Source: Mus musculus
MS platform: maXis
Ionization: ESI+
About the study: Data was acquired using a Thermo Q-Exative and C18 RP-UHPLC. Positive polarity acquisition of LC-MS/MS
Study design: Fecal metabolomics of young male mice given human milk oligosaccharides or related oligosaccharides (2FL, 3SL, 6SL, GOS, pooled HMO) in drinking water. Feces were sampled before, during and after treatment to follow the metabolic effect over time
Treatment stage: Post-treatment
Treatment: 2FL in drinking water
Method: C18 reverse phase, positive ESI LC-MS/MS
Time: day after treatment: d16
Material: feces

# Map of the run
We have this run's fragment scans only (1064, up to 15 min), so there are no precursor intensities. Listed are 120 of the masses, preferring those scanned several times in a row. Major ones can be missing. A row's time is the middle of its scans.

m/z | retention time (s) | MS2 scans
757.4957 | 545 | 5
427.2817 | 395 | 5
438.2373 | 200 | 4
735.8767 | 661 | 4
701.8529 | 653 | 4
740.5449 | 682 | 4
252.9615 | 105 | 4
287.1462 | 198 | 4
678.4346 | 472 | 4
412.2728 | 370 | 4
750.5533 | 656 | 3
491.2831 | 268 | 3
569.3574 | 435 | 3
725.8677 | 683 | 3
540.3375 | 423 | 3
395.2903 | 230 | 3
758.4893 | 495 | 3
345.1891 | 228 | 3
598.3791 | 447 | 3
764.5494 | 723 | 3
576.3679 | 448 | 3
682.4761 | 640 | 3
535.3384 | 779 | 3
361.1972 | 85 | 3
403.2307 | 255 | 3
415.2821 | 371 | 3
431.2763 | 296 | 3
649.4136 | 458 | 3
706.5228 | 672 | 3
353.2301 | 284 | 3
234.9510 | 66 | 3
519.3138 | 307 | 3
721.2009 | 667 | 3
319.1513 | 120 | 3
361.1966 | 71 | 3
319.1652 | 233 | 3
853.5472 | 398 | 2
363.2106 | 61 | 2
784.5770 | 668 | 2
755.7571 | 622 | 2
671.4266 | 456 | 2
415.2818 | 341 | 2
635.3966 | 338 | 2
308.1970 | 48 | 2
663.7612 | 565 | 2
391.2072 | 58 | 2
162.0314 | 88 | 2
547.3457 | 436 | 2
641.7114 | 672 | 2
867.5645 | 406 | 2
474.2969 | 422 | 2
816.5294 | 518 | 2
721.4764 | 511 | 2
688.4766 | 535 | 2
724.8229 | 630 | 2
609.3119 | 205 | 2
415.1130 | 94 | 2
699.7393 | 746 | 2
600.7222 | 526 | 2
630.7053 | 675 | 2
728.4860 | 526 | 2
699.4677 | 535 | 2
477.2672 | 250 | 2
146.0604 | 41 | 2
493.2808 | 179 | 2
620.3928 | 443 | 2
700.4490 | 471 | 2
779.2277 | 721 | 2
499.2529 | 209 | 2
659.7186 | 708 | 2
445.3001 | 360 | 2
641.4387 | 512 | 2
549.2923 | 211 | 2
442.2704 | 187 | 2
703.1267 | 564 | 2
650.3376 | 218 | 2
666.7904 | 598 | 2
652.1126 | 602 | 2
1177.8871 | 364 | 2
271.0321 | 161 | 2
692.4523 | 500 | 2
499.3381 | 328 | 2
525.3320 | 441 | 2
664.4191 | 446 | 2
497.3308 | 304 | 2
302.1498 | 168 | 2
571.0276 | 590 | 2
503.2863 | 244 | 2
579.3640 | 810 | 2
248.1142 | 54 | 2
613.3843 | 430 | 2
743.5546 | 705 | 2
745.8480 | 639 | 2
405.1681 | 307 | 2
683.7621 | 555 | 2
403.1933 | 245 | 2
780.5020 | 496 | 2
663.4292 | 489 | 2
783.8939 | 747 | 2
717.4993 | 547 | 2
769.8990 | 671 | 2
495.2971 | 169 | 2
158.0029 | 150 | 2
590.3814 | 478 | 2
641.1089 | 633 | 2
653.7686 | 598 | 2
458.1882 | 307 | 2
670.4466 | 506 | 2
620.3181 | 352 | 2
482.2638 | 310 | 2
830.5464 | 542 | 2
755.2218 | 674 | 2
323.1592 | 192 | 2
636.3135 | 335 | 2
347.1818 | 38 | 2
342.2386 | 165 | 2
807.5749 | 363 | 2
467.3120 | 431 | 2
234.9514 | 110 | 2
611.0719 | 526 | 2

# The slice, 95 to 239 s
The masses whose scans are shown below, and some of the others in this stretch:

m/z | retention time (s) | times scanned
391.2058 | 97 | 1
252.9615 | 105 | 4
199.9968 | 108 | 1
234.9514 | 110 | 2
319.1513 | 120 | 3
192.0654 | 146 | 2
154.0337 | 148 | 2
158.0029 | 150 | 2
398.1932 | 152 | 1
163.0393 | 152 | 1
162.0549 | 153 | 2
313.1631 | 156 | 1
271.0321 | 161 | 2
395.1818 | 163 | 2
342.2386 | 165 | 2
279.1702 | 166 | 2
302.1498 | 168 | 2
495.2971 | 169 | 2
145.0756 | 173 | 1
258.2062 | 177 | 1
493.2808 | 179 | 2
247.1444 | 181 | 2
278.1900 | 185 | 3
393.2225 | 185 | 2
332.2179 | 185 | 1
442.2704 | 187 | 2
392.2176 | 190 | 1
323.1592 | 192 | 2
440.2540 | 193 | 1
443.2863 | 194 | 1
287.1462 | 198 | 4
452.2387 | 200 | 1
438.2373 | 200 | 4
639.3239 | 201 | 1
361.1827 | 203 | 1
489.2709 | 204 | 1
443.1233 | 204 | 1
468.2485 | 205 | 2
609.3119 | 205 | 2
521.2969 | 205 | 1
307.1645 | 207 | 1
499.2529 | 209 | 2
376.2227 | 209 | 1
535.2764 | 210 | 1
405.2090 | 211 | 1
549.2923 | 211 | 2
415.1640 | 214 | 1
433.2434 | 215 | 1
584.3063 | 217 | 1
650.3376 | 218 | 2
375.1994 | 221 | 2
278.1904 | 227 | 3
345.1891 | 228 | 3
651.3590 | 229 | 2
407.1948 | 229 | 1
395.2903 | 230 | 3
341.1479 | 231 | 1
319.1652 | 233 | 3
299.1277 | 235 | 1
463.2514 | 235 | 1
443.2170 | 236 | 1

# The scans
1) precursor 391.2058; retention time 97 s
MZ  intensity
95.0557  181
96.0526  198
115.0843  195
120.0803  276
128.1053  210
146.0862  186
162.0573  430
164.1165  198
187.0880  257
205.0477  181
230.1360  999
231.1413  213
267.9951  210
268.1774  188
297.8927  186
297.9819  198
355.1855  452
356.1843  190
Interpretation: Mass differences fit 2 H2O to 355.1855. Small ions: 120.0803 C8H10N+. Commonly read as 120.0803 (phenylalanine immonium), though other structures fit.

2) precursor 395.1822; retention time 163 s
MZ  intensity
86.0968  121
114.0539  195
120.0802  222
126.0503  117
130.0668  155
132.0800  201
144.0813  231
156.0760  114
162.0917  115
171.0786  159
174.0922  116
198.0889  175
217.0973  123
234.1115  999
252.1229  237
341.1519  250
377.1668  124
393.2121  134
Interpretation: Small ions: 156.0760 C6H10N3O2+, 144.0813 C10H10N+, 132.0800 C9H10N+, 120.0802 C8H10N+, 86.0968 C5H12N+. Commonly read as 120.0802 (phenylalanine immonium), though other structures fit.

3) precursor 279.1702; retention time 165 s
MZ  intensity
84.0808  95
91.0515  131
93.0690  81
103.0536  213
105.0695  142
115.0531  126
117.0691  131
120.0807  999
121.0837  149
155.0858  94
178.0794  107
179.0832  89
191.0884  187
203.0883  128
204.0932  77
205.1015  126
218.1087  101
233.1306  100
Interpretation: [M+H]+ of C15H22N2O3; a weak lead is Phenylalanylisoleucine, CCC(C)C(NC(=O)C(N)Cc1ccccc1)C(=O)O or something close to it. Estimated probability 0.67.
Peak formulas, by exact mass:
  84.0808 C5H10N+
  93.0690 C7H9+
  103.0536 C8H7+
  105.0695 C8H9+
  117.0691 C9H9+
  120.0807 C8H10N+
  155.0858 C12H11+

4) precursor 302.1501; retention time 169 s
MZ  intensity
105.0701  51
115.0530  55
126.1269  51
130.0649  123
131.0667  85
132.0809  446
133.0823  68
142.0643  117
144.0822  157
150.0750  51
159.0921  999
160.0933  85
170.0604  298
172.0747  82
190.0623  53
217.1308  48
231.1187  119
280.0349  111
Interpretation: [M+H]+ of C16H19N3O3; a weak lead is trp-pro, NC(Cc1c[nH]c2ccccc12)C(=O)N1CCCC1C(=O)O or something close to it. A better scan would help confirm this. Estimated probability 0.55.
Peak formulas, by exact mass:
  105.0701 C8H9+
  126.1269 C8H16N+
  130.0649 C9H8N+
  132.0809 C9H10N+
  142.0643 C10H8N+
  159.0921 C10H11N2+
  170.0604 C11H8NO+
  172.0747 C11H10NO+
Possible structures for C16H19N3O3 [M+H]+ (probability):
  trp-pro, NC(Cc1c[nH]c2ccccc12)C(=O)N1CCCC1C(=O)O: 34%
  none of these: 66%

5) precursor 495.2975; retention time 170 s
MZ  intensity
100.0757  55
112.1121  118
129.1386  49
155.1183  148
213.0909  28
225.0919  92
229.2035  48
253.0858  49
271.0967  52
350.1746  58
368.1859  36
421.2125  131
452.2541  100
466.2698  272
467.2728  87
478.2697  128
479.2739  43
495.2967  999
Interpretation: C28H39N4O4+; most likely C28H38N4O4 as [M+H]+. No structure assigned. Estimated probability 0.77. Likely class: Macrolactams.
Peak formulas, by exact mass:
  100.0757 C5H10NO+
  112.1121 C7H14N+
  129.1386 C7H17N2+
  155.1183 C8H15N2O+
  213.0909 C14H13O2+
  225.0919 C15H13O2+
  253.0858 C16H13O3+
  350.1746 C22H24NO3+
  368.1859 C22H26NO4+
  421.2125 C25H29N2O4+ (C3H10N2 lost)
  452.2541 C26H34N3O4+ (C2H5N lost)
  466.2698 C27H36N3O4+ (CH3N lost)
  478.2697 C28H36N3O4+ (NH3 lost)
  495.2967 precursor
Possible structures for C28H38N4O4 [M+H]+ (probability):
  O=C1CC2NCCCNCCCCN(CCCN1)C(=O)CCc1ccc(O)c(c1)Oc1ccc2cc1 (in silico): 17%
  none of these: 83%

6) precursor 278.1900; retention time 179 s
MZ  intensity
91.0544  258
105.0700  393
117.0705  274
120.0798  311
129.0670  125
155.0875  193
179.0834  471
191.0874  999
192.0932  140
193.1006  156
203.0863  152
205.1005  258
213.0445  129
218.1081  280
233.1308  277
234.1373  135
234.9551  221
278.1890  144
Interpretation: The ion is C20H24N+.

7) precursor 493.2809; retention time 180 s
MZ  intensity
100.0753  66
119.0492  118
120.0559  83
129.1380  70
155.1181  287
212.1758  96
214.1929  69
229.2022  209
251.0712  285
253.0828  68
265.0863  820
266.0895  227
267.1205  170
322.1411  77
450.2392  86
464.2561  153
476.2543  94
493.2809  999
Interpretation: [M+H]+ of C28H36N4O4; a weak lead is O=C1C2c3cc(ccc3OC2c2ccc(O)cc2)C2CC(O)=NCCCN1CCCCNCCCN2 or something close to it. Estimated probability 0.51.
Peak formulas, by exact mass:
  100.0753 C5H10NO+
  119.0492 C8H7O+
  120.0559 C6H6N3+
  129.1380 C7H17N2+
  155.1181 C8H15N2O+
  212.1758 C11H22N3O+
  229.2022 C11H25N4O+
  251.0712 C16H11O3+
  265.0863 C17H13O3+
  267.1205 C12H17N3O4+•
  450.2392 C26H32N3O4+ (C2H5N lost)
  464.2561 C27H34N3O4+ (CH3N lost)
  476.2543 C28H34N3O4+ (NH3 lost)
  493.2809 precursor
Possible structures for C28H36N4O4 [M+H]+ (probability):
  O=C1C2c3cc(ccc3OC2c2ccc(O)cc2)C2CC(O)=NCCCN1CCCCNCCCN2: 35%
  O=C1CC2NCCCNCCCCN(CCCN1)C(=O)C=Cc1ccc(O)c(c1)Oc1ccc2cc1: 12%
  O=C1CC2NCCCNCCCCN(CCCN1)C(=O)C1c3c(cccc32)OC1c1ccc(O)cc1: 11%
  O=C1CC2NCCCCNCCCN(CCCN1)C(=O)C1c3cc2ccc3OC1c1ccc(O)cc1: 6%
  none of these: 36%

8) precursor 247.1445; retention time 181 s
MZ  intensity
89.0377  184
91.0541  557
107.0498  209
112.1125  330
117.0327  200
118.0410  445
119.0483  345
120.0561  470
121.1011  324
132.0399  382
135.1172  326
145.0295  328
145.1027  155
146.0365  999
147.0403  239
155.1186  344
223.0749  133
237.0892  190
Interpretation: Tentative formulas, best first: C14H19N2O2+, score 0.39. Small ions: 135.1172 C10H15+, 121.1011 C9H13+, 112.1125 C7H14N+, 107.0498 C7H7O+, 91.0541 C7H7+. Commonly read as 91.0541 (benzyl or tropylium), though other structures fit.

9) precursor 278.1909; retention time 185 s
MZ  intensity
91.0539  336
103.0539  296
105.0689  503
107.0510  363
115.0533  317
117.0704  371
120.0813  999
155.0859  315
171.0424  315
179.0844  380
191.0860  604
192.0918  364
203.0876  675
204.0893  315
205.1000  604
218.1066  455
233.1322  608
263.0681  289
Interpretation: The ion is C20H24N+. A better scan would help confirm this.

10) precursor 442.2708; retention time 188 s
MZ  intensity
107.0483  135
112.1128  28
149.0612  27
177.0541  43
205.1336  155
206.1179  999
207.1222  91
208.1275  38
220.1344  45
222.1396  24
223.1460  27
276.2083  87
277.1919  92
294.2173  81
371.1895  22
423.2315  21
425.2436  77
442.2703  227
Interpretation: C25H36N3O4+; most likely C25H35N3O4 as [M+H]+. No structure assigned. Estimated probability 0.85. Likely class: Phenols.
Peak formulas, by exact mass:
  107.0483 C7H7O+
  177.0541 C10H9O3+
  205.1336 C12H17N2O+
  206.1179 C12H16NO2+
  277.1919 C16H25N2O2+
  294.2173 C16H28N3O2+
  425.2436 C25H33N2O4+ (NH3 lost)
  442.2703 precursor
Possible structures for C25H35N3O4 [M+H]+ (probability):
  NCCCCN(CCCNC(=O)CCc1ccc(O)cc1)C(=O)CCc1ccc(O)cc1 (in silico): 11%
  O=C(CCc1ccc(O)cc1)NCCCCNCCCNC(=O)CCc1ccc(O)cc1 (in silico): 5%
  none of these: 84%

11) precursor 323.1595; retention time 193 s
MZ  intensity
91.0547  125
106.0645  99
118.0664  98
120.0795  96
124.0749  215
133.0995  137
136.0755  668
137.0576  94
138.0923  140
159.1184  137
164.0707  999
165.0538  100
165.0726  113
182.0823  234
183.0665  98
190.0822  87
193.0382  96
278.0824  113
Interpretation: C16H23N2O5+; most likely C16H22N2O5 as [M+H]+. No structure assigned. Estimated probability 0.70.
Peak formulas, by exact mass:
  91.0547 C7H7+
  106.0645 C7H8N+
  124.0749 C7H10NO+
  136.0755 C8H10NO+
  138.0923 C8H12NO+
  164.0707 C9H10NO2+
  165.0538 C9H9O3+

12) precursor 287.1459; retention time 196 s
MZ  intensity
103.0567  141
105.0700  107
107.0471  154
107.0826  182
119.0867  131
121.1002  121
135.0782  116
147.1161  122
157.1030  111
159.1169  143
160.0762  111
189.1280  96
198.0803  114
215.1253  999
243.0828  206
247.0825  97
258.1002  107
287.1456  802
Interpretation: Ion formula probably C12H24NaO6+. Estimated probability 0.52.
Peak formulas, by exact mass:
  105.0700 C8H9+
  107.0471 C5H8NaO+
  121.1002 C9H13+
  135.0782 C7H12NaO+
  147.1161 C11H15+
  215.1253 C9H20NaO4+ (C3H4O2 lost)
  243.0828 C9H16NaO6+ (C3H8 lost)
  287.1456 precursor

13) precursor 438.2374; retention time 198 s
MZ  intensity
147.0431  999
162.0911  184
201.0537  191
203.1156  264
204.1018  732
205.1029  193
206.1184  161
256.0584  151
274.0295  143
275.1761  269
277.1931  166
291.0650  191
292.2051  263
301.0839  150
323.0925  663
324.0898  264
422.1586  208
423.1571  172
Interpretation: Tentatively Dicoumaroyl Spermidine, O=C(C=Cc1ccc(O)cc1)NCCCCNCCCNC(=O)C=Cc1ccc(O)cc1 (C25H31N3O4, [M+H]+).

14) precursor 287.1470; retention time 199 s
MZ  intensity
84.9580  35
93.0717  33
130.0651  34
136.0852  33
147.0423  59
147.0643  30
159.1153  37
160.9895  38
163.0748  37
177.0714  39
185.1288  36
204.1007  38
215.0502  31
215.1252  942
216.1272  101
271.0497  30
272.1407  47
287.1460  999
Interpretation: C12H24NaO6+; most likely C12H24O6 as [M+Na]+. No structure assigned. A better scan would help confirm this. Estimated probability 0.80.
Peak formulas, by exact mass:
  215.1252 C9H20NaO4+ (C3H4O2 lost)
  287.1460 precursor
Possible structures for C12H24O6 [M+Na]+ (probability):
  3-[2-[2-(2-propoxyethoxy)ethoxy]ethoxy]propanoic acid, CCCOCCOCCOCCOCCC(=O)O: 20%
  CC(O)COC(C)COC(C)COC(C)C(=O)O (in silico): 3%
  CC(C)OCCOCCOCCOCCC(=O)O: 3%
  none of these: 74%

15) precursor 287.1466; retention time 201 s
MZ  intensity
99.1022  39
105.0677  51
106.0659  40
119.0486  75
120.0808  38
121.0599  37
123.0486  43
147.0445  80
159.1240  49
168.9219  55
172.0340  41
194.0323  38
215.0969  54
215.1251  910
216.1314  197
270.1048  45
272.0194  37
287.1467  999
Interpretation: C12H24NaO6+; most likely C12H24O6 as [M+Na]+. No structure assigned. A better scan would help confirm this. Estimated probability 0.89.
Peak formulas, by exact mass:
  119.0486 C8H7O+
  215.1251 C9H20NaO4+ (C3H4O2 lost)
  287.1467 precursor
Possible structures for C12H24O6 [M+Na]+ (probability):
  3-[2-[2-(2-propoxyethoxy)ethoxy]ethoxy]propanoic acid, CCCOCCOCCOCCOCCC(=O)O: 23%
  CC(O)COC(C)COC(C)COC(C)C(=O)O (in silico): 4%
  CC(C)OCCOCCOCCOCCC(=O)O: 3%
  none of these: 70%

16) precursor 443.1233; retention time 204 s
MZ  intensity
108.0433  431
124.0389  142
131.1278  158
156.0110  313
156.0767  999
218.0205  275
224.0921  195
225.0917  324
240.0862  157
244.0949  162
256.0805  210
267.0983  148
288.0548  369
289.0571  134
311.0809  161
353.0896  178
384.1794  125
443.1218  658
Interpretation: Tentative formulas, best first: C17H23N4O8S+, score 0.22. Mass differences fit C5H8O4 to 311.0809. Small ions: 156.0767 C6H10N3O2+.

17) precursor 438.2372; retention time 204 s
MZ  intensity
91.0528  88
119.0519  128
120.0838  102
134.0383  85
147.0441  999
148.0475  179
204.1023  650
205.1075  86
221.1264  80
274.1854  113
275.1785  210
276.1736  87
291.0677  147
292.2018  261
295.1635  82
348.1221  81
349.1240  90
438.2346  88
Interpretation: Ion formula probably C25H32N3O4+. Estimated probability 0.52.
Peak formulas, by exact mass:
  147.0441 C9H7O2+
  204.1023 C12H14NO2+
  275.1785 C21H23+
  276.1736 C20H22N+
  292.2018 C16H26N3O2+
  438.2346 precursor
Possible structures for C25H31N3O4 [M+H]+ (probability):
  Dicoumaroyl Spermidine, O=C(C=Cc1ccc(O)cc1)NCCCCNCCCNC(=O)C=Cc1ccc(O)cc1: 32%
  O=C1CC(c2ccc(O)cc2)NCCCN(C(=O)C=Cc2ccc(O)cc2)CCCCN1: 8%
  none of these: 60%

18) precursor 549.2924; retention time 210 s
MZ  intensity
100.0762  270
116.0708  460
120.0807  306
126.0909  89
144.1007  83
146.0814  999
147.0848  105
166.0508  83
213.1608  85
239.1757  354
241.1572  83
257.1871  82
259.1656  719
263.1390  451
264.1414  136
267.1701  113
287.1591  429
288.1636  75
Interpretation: Ion formula probably C27H41N4O8+. Estimated probability 0.63.
Peak formulas, by exact mass:
  100.0762 C5H10NO+
  116.0708 C5H10NO2+
  120.0807 C8H10N+
  126.0909 C7H12NO+
  146.0814 C6H12NO3+
  166.0508 C8H8NO3+
  239.1757 C13H23N2O2+
  257.1871 C13H25N2O3+
  259.1656 C12H23N2O4+
  263.1390 C14H19N2O3+
  267.1701 C14H23N2O3+
  287.1591 C13H23N2O5+

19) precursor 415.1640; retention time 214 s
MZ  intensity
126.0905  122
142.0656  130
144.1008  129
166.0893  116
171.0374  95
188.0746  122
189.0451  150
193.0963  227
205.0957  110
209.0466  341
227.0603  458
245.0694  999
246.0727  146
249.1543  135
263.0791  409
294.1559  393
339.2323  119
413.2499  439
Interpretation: Small ions: 142.0656 C10H8N+.

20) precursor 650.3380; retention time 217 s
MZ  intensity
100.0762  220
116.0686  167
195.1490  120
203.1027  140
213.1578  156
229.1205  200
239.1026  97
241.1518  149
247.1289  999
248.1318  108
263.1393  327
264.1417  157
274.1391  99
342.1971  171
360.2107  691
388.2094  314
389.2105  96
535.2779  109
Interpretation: C31H48N5O10+; most likely C31H47N5O10 as [M+H]+. No structure assigned. Estimated probability 0.78.
Peak formulas, by exact mass:
  100.0762 C5H10NO+
  195.1490 C11H19N2O+
  203.1027 C8H15N2O4+
  229.1205 C13H15N3O+•
  239.1026 C11H15N2O4+
  247.1289 C10H19N2O5+
  263.1393 C14H19N2O3+
  274.1391 C11H20N3O5+

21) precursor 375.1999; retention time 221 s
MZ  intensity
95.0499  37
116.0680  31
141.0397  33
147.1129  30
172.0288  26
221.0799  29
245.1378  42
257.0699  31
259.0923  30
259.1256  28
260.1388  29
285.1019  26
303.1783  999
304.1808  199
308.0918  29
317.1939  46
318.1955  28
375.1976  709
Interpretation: C16H32NaO8+; most likely C16H32O8 as [M+Na]+. No structure assigned. Estimated probability 0.88. Likely class: Carboxylic acids and derivatives. A better scan would help confirm this.
Peak formulas, by exact mass:
  245.1378 C12H21O5+
  303.1783 C13H28NaO6+ (C3H4O2 lost)
  317.1939 C14H30NaO6+ (C2H2O2 lost)
  375.1976 precursor
Possible structures for C16H32O8 [M+Na]+ (probability):
  CCCOCCOCCOCCOCCOCCOCCC(=O)O: 8%
  CC(C)OCCOCCOCCOCCOCCOCCC(=O)O: 3%
  none of these: 89%

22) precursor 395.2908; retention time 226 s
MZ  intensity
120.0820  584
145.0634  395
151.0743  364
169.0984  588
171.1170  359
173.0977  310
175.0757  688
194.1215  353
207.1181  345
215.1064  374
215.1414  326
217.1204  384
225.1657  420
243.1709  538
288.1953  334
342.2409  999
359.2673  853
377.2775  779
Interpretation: Ion formula probably C22H39N2O4+. A better scan would help confirm this.

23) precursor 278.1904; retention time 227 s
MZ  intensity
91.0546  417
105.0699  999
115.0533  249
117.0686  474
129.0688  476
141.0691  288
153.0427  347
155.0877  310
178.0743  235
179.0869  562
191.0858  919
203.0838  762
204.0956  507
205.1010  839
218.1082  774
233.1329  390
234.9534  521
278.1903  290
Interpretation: The ion is C20H24N+. A better scan would help confirm this.

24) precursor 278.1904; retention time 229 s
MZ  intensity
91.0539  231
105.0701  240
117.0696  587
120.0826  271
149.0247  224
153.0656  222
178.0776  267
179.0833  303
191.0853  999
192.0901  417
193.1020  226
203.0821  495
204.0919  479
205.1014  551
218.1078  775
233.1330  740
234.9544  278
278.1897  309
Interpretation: The ion is C20H24N+.

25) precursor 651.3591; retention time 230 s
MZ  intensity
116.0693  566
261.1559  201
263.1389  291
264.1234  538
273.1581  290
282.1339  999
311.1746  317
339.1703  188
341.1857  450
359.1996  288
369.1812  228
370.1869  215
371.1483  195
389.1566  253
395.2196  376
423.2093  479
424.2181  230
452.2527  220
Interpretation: C32H51N4O10+; most likely C32H50N4O10 as [M+H]+. No structure assigned. A better scan would help confirm this. Estimated probability 0.86.
Peak formulas, by exact mass:
  261.1559 C10H21N4O4+
  263.1389 C14H19N2O3+
  264.1234 C14H18NO4+
  282.1339 C14H20NO5+
  311.1746 C19H23N2O2+
  339.1703 C20H23N2O3+
  341.1857 C20H25N2O3+
  369.1812 C21H25N2O4+
  370.1869 C18H28NO7+
  371.1483 C21H23O6+
  389.1566 C16H25N2O9+
  395.2196 C23H29N3O3+•
  423.2093 C16H31N4O9+
  424.2181 C18H34NO10+
  452.2527 C23H36N2O7+•
Possible structures for C32H50N4O10 [M+H]+ (probability):
  CC(C)CC(NC(=O)C(Cc1ccccc1)NCC(=O)C(O)C(O)C(O)CO)C(=O)NC(CC(C)C)C(=O)N1CCCC1C(=O)O (in silico): 14%
  none of these: 86%

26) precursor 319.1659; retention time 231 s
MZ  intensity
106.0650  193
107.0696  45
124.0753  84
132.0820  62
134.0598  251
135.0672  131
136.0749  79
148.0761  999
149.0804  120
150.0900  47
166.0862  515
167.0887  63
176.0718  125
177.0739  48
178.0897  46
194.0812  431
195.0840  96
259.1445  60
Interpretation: C17H23N2O4+; most likely C17H22N2O4 as [M+H]+. No structure assigned. Estimated probability 0.87.
Peak formulas, by exact mass:
  106.0650 C7H8N+
  124.0753 C7H10NO+
  134.0598 C8H8NO+
  135.0672 C8H9NO+•
  136.0749 C8H10NO+
  148.0761 C9H10NO+
  166.0862 C9H12NO2+
  194.0812 C10H12NO3+
  259.1445 C15H19N2O2+ (C2H4O2 lost)

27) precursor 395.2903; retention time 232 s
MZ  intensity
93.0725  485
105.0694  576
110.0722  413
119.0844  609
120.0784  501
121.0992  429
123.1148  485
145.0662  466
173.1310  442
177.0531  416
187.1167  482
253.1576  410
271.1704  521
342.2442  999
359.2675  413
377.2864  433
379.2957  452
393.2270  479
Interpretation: Ion formula probably C22H39N2O4+. A better scan would help confirm this.

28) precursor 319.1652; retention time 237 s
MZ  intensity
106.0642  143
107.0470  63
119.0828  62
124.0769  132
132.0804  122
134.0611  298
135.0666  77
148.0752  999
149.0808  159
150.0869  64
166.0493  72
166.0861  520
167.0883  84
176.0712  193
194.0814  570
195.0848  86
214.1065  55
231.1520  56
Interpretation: C17H23N2O4+; most likely C17H22N2O4 as [M+H]+. No structure assigned. Estimated probability 0.85.
Peak formulas, by exact mass:
  106.0642 C7H8N+
  132.0804 C9H10N+
  148.0752 C9H10NO+
  166.0493 C8H8NO3+
  166.0861 C9H12NO2+
  176.0712 C10H10NO2+
  194.0814 C10H12NO3+
  214.1065 C10H16NO4+

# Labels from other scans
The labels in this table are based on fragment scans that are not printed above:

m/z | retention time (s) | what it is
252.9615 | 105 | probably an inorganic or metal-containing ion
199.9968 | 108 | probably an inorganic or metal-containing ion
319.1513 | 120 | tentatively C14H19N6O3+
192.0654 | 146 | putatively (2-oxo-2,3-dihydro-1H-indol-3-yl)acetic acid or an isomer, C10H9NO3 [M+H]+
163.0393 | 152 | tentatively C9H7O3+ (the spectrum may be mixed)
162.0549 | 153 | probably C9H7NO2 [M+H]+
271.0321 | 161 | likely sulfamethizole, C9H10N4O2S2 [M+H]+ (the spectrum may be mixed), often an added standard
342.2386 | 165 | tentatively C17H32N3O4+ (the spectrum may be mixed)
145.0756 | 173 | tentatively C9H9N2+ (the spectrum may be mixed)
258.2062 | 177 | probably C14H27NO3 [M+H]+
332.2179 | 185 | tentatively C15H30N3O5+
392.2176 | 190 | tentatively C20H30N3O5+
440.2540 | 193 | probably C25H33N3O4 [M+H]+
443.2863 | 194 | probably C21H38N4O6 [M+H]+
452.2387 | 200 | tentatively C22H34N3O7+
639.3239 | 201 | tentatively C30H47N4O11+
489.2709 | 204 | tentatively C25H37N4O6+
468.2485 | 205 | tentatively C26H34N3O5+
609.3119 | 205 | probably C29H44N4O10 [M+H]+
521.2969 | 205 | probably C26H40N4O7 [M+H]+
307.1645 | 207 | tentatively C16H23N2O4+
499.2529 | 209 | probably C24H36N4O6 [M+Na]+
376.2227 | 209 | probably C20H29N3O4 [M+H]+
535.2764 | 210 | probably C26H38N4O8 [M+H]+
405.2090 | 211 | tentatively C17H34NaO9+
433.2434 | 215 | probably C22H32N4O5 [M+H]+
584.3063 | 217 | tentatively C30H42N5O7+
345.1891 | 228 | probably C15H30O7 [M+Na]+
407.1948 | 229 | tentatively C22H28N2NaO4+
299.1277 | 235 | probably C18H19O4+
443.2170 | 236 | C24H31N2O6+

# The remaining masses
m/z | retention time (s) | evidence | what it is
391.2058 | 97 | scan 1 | not assigned
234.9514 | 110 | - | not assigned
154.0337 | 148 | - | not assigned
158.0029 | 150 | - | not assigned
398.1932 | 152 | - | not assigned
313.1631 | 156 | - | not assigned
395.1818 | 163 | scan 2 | not assigned
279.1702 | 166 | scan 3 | tentatively Phenylalanylisoleucine or an isomer, C15H22N2O3 [M+H]+
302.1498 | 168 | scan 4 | tentatively trp-pro or an isomer, C16H19N3O3 [M+H]+
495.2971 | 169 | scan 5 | probably C28H38N4O4 [M+H]+
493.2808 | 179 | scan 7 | tentatively O=C1C2c3cc(ccc3OC2c2ccc(O)cc2)C2CC(O)=NCCCN1CCCCNCCCN2 or an isomer, C28H36N4O4 [M+H]+
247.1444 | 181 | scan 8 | not assigned
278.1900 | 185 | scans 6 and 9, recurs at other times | probably C20H24N+ (perhaps background, or a peak's tail)
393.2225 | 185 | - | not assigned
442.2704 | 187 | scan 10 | probably C25H35N3O4 [M+H]+
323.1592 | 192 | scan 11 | probably C16H22N2O5 [M+H]+
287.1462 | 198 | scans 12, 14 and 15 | probably C12H24O6 [M+Na]+, in a PEG-type series, so probably a contaminant
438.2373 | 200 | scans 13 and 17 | tentatively Dicoumaroyl Spermidine, C25H31N3O4 [M+H]+
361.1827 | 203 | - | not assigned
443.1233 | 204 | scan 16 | not assigned
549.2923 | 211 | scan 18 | tentatively C27H41N4O8+
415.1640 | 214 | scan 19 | not assigned
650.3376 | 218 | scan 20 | probably C31H47N5O10 [M+H]+
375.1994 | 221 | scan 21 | probably C16H32O8 [M+Na]+, in a PEG-type series, so probably a contaminant
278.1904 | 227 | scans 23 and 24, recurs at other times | probably C20H24N+ (perhaps background, or a peak's tail)
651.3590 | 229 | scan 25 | probably C32H50N4O10 [M+H]+
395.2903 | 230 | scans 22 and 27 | tentatively C22H39N2O4+
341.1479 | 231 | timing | probably [M+Na]+ of the molecule that gives 319.1652 (C17H22N2O4)
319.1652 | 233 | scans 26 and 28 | probably C17H22N2O4 [M+H]+
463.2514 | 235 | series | probably an ethoxylated polymer, in a series 44.026 Da apart in neutral mass

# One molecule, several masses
- At 233 s, 2 masses probably come from one molecule, C17H22N2O4: 319.1652 [M+H]+ and 341.1479 [M+Na]+.